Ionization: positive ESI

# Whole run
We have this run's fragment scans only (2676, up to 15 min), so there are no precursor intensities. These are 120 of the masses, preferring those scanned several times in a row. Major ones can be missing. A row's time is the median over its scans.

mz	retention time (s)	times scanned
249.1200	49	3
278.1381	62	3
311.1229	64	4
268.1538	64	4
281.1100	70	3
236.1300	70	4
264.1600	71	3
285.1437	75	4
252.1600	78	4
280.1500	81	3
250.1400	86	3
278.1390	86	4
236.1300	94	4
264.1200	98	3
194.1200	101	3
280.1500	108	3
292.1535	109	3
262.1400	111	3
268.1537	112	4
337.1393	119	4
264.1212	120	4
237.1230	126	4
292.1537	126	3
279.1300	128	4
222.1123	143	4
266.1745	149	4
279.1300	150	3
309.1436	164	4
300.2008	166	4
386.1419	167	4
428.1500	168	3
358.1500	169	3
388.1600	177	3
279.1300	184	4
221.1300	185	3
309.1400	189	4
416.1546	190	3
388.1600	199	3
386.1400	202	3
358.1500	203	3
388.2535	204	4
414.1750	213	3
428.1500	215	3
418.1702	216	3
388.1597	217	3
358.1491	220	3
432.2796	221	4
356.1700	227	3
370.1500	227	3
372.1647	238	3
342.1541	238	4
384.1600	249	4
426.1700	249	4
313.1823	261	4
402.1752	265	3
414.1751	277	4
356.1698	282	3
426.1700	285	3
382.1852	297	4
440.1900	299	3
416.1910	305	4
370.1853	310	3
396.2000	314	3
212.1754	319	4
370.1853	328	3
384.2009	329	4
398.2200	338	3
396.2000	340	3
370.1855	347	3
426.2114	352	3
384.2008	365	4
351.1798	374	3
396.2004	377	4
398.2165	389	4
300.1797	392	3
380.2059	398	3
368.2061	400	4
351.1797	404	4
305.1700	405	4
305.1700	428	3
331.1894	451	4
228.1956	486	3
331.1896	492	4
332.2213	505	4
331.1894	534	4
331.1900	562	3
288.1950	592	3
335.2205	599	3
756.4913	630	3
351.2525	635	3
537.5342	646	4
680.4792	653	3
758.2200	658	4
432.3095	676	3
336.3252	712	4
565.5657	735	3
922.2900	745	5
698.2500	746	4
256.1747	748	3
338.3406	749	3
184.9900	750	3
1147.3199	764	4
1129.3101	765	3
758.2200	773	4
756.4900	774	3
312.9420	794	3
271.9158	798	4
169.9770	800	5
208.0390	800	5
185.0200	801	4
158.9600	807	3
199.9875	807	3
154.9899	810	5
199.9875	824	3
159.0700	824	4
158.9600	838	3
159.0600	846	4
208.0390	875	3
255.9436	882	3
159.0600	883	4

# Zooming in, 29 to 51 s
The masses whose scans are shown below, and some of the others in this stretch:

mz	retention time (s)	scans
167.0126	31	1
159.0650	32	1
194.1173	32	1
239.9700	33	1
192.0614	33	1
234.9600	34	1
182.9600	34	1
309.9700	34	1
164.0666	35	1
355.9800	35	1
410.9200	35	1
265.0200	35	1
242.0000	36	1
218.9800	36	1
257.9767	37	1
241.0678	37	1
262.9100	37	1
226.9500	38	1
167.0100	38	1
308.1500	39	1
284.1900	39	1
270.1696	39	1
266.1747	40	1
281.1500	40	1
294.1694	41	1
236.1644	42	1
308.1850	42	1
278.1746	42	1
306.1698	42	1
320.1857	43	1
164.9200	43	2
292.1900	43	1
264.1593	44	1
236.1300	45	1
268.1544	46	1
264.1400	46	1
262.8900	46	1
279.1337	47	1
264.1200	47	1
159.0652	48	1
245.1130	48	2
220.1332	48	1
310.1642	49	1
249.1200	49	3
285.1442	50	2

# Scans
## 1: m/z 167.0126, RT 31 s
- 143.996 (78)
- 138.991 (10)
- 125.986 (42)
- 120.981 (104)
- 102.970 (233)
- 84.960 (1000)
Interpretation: Likely inorganic or metal-containing ion. Estimated probability 0.80.

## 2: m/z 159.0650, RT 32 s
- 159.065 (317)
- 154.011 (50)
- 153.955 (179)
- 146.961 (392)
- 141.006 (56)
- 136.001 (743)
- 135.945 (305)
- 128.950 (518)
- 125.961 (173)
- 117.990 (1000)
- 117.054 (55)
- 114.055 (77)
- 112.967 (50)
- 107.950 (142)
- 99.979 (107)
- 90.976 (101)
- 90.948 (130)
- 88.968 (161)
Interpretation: C7H11O4+; most likely C7H10O4 as [M+H]+. No structure assigned. Much of the strong signal is not assigned to this ion.

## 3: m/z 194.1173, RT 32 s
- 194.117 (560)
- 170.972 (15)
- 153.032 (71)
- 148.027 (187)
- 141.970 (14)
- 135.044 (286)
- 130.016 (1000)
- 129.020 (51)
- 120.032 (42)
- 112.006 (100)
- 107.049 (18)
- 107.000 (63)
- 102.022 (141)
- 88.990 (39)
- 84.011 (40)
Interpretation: Ion formula probably C11H16NO2+. Much of the strong signal is not assigned to this ion.

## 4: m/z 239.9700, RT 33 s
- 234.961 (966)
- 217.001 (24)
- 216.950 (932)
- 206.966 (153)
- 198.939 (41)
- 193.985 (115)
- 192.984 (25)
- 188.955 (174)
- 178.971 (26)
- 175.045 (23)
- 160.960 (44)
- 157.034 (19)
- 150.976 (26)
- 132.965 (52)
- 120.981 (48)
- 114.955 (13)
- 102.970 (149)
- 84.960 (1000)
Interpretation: Likely inorganic or metal-containing ion. Estimated probability 0.80.

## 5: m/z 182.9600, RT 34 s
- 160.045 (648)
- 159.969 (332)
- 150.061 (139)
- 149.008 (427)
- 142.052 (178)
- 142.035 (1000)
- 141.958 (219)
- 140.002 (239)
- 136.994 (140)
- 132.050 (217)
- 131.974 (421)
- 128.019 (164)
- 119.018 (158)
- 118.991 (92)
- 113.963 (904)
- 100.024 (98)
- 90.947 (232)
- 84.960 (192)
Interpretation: Reads as iron adduct ion (FeC3H3N4O2+). This scan alone may not settle the call. Estimated probability 0.92.

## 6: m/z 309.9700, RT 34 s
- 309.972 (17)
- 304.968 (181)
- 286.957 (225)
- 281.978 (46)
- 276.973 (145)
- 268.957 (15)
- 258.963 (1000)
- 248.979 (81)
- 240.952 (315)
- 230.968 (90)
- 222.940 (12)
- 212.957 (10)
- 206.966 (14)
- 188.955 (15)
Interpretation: Likely inorganic or metal-containing ion. Estimated probability 0.80.

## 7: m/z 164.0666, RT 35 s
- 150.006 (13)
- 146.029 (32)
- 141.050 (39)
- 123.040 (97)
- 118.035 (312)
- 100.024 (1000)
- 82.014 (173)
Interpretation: Reads as magnesium adduct ion (MgC6H10N3O+). Estimated probability 0.56.

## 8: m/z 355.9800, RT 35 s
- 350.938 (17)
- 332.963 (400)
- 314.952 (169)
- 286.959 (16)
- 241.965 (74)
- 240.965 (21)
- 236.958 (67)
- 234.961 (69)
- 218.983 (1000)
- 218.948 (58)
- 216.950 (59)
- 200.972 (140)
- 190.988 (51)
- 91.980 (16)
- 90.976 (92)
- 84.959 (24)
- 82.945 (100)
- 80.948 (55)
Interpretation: Likely inorganic or metal-containing ion. Estimated probability 0.80.

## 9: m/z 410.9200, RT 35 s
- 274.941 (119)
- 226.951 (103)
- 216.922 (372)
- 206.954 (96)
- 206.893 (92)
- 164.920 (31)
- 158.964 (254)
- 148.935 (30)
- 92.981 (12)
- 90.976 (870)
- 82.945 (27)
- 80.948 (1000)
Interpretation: Likely inorganic or metal-containing ion. Estimated probability 0.65.

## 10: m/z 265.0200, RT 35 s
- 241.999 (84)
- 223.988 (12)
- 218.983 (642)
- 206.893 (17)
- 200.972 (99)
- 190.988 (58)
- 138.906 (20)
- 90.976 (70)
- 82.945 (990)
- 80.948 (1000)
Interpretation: Likely inorganic or metal-containing ion. Estimated probability 0.80.

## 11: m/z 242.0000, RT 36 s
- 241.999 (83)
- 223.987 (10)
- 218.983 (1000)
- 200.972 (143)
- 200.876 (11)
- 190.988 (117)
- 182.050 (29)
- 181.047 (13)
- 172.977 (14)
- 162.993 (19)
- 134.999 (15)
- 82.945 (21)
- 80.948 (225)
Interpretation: Likely inorganic or metal-containing ion. Estimated probability 0.80.

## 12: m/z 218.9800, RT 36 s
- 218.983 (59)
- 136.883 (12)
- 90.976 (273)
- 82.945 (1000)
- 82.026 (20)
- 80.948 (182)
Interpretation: Likely inorganic or metal-containing ion. Estimated probability 0.80.

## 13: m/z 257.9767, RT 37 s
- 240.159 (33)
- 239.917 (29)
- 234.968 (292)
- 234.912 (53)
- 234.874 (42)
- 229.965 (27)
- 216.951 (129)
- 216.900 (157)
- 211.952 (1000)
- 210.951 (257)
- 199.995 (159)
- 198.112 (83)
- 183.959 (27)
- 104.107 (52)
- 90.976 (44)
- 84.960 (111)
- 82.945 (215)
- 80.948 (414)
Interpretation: Likely inorganic or metal-containing ion. Estimated probability 0.80.

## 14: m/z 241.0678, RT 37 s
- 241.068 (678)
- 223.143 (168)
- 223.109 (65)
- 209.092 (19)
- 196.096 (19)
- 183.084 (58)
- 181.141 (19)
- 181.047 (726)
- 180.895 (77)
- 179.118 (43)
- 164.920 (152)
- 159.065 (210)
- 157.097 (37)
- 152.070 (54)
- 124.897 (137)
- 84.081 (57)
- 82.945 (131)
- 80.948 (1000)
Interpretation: The ion is C9H14NaO6+.

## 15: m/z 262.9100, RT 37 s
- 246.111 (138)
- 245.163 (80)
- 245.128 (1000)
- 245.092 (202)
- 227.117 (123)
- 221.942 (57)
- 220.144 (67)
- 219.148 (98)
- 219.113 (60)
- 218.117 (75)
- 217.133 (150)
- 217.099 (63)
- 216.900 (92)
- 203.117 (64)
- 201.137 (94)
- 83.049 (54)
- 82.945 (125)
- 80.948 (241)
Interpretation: Likely inorganic or metal-containing ion. This scan alone may not settle the call. Estimated probability 0.78.

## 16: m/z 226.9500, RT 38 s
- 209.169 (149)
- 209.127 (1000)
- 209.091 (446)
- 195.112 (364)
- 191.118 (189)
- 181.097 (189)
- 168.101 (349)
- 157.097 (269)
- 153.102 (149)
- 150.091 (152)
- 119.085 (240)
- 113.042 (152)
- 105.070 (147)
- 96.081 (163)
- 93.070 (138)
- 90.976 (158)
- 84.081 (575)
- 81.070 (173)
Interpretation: Unknown.

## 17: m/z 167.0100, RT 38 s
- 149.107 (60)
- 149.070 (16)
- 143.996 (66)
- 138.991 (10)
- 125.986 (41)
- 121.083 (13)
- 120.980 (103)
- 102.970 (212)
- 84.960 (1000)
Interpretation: Reads as calcium adduct ion (CaC3H8N2O2Na+). Estimated probability 0.86.

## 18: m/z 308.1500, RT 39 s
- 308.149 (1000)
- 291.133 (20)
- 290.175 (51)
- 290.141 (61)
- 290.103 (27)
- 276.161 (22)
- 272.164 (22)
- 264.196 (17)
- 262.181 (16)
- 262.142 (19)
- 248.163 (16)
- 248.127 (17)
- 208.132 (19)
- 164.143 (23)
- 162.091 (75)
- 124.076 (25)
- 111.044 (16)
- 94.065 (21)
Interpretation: Small ions: 164.143 C11H18N+, 124.076 C7H10NO+, 111.044 C6H7O2+, 94.065 C6H8N+.

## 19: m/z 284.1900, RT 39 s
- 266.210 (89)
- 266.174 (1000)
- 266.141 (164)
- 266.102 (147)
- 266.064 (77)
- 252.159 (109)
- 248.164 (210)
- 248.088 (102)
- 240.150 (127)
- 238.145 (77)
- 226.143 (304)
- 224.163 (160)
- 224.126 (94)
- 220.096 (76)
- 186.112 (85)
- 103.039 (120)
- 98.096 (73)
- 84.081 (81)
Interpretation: Small ions: 98.096 C6H12N+, 84.081 C5H10N+.

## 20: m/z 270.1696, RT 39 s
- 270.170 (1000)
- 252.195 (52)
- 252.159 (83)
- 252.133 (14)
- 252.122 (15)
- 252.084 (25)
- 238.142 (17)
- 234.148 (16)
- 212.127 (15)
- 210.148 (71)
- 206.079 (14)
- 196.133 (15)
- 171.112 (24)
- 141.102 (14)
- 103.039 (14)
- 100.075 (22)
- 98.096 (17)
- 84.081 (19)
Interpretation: The ion is C14H24NO4+. Estimated probability 0.96.
Assigned peaks:
- 270.170 precursor
- 252.159 C14H22NO3+ loss of H2O
- 234.148 C14H20NO2+ loss of 2 H2O
- 212.127 C11H18NO3+ loss of C3H6O
- 210.148 C12H20NO2+ loss of C2H4O2
- 196.133 C11H18NO2+ loss of C3H6O2
- 103.039 C4H7O3+
- 100.075 C5H10NO+
- 98.096 C6H12N+
- 84.081 C5H10N+

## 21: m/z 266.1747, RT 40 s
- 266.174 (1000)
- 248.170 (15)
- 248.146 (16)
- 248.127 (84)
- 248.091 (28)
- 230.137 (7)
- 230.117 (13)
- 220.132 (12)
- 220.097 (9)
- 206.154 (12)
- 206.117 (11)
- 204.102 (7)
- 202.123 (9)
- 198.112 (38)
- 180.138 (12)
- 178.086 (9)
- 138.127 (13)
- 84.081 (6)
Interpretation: The ion is C15H24NO3+. This scan alone may not settle the call.

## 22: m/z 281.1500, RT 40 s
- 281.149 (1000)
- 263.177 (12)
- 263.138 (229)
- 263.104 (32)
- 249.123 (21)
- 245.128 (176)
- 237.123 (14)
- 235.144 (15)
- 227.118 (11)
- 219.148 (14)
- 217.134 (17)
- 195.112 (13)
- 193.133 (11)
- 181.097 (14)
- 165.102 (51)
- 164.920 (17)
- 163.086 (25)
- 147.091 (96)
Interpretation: The ion is C14H21N2O4+. Estimated probability 0.99.
Assigned peaks:
- 281.149 precursor
- 263.138 C14H19N2O3+ loss of H2O
- 249.123 C13H17N2O3+ loss of CH4O
- 245.128 C14H17N2O2+ loss of 2 H2O
- 237.123 C12H17N2O3+ loss of C2H4O
- 235.144 C13H19N2O2+ loss of CH2O2
- 227.118 C14H15N2O+ loss of 3 H2O
- 217.134 C13H17N2O+ loss of CH2O2 + H2O
- 195.112 C10H15N2O2+ loss of C4H6O2
- 193.133 C11H17N2O+ loss of C3H4O3
- 181.097 C9H13N2O2+
- 165.102 C9H13N2O+
- 163.086 C9H11N2O+
- 147.091 C9H11N2+

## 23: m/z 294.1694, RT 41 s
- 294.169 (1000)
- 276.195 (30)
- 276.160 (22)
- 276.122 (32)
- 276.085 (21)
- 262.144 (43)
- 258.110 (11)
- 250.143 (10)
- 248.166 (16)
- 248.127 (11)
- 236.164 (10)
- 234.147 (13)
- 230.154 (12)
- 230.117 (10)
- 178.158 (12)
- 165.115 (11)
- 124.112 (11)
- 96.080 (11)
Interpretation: Ion formula probably C16H24NO4+.

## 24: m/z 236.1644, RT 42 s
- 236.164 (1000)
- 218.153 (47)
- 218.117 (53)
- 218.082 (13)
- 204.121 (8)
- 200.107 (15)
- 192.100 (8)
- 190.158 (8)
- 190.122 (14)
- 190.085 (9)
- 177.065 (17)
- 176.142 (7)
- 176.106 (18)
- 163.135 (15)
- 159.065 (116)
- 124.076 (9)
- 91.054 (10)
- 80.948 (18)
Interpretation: Ion formula probably C14H22NO2+.

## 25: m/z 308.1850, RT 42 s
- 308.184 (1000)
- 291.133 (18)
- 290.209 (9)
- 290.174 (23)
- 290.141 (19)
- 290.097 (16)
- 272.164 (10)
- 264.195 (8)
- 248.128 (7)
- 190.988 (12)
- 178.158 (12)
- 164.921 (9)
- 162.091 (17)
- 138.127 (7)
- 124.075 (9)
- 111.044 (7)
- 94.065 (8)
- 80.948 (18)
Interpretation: The ion is C17H26NO4+. Estimated probability 0.93.
Possible structures for C17H25NO4 [M+H]+ (probability):
- CCC1C2OC(=O)C(C)C2C23CCN4CCCCC1(O2)C43O 7%
- CC(C)C1C2C(=O)OC1C13OCCN1CC1CCC2(O)C13C 5%
- other 88%
Assigned peaks:
- 308.184 precursor
- 290.174 C17H24NO3+ loss of H2O
- 272.164 C17H22NO2+ loss of 2 H2O
- 264.195 C16H26NO2+ loss of CO2
- 248.128 C14H18NO3+ loss of C3H8O
- 178.158 C12H20N+
- 162.091 C10H12NO+
- 138.127 C9H16N+
- 124.075 C7H10NO+
- 111.044 C6H7O2+
- 94.065 C6H8N+

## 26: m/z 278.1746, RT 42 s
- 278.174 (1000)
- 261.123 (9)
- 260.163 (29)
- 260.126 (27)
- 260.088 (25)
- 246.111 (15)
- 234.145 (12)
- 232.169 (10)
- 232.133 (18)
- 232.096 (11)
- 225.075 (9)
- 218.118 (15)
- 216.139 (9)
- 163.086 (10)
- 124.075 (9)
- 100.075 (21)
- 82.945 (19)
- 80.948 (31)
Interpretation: The ion is C16H24NO3+.

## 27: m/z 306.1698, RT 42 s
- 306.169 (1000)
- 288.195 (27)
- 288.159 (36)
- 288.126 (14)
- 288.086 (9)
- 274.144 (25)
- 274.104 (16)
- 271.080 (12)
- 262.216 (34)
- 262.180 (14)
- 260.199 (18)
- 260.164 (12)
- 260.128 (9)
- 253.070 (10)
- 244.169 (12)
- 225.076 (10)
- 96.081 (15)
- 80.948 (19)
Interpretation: Ion formula probably C17H24NO4+.

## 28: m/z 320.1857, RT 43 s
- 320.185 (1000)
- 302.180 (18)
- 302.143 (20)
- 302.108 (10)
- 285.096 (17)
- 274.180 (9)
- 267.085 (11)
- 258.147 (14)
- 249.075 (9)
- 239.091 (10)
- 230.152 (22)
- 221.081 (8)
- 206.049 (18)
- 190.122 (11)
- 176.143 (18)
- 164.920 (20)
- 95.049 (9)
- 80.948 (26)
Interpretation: Ion formula probably C18H26NO4+. This scan alone may not settle the call.

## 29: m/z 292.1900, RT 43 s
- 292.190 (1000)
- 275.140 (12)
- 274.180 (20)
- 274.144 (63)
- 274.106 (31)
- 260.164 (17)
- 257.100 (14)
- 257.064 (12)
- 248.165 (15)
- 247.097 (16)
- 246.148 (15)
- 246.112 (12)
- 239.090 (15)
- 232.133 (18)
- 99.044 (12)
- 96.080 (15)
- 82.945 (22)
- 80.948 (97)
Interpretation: Losses from the precursor: H2O to 274.180, CH4O to 260.164, C2H6O to 246.148. Small ions: 99.044 C5H7O2+, 96.080 C6H10N+.

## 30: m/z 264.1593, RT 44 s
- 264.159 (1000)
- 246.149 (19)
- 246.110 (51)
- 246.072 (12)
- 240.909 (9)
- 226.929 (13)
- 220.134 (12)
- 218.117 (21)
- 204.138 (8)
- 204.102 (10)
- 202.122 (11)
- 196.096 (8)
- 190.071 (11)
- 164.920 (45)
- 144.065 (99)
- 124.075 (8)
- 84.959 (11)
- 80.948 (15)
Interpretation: Ion formula probably C15H22NO3+. This scan alone may not settle the call.

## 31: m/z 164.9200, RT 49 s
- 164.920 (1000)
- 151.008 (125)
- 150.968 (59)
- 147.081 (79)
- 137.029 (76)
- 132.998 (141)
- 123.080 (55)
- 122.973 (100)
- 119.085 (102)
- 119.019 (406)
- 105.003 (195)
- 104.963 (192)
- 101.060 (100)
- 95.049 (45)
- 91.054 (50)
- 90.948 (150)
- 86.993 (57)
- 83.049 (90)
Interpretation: Not annotated.

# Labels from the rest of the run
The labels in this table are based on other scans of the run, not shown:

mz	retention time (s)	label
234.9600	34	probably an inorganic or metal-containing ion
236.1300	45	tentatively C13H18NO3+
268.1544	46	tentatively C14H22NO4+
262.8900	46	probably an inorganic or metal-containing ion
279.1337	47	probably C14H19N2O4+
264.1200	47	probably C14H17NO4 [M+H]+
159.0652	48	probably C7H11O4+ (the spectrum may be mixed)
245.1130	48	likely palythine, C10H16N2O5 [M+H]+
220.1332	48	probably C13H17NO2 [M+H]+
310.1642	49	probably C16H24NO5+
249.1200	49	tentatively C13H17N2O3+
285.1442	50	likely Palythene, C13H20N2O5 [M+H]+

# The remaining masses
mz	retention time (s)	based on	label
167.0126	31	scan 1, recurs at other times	probably an inorganic or metal-containing ion (perhaps background, or a peak's tail)
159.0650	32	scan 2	probably C7H10O4 [M+H]+ (the spectrum may be mixed)
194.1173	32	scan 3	tentatively C11H16NO2+ (the spectrum may be mixed)
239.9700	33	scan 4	probably an inorganic or metal-containing ion
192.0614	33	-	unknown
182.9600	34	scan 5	probably an iron adduct ion
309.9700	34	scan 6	probably an inorganic or metal-containing ion
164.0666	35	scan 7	probably a magnesium adduct ion
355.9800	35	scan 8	probably an inorganic or metal-containing ion
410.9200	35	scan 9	probably an inorganic or metal-containing ion
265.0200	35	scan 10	probably an inorganic or metal-containing ion
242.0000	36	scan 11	probably an inorganic or metal-containing ion
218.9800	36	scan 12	probably an inorganic or metal-containing ion
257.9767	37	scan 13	probably an inorganic or metal-containing ion
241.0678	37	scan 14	probably C9H14NaO6+
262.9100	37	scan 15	probably an inorganic or metal-containing ion
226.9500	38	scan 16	unknown
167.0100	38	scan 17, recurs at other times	probably a calcium adduct ion (perhaps background, or a peak's tail)
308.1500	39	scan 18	unknown
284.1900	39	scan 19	unknown
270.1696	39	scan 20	C14H24NO4+
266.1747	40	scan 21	probably C15H24NO3+
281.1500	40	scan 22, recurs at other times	C14H21N2O4+ (perhaps background, or a peak's tail)
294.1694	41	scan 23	tentatively C16H24NO4+
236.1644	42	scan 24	tentatively C14H22NO2+
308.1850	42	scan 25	C17H26NO4+
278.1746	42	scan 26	probably C16H24NO3+
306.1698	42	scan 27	tentatively C17H24NO4+
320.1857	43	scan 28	tentatively C18H26NO4+
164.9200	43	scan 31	unknown
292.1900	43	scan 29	unknown
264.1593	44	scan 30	tentatively C15H22NO3+
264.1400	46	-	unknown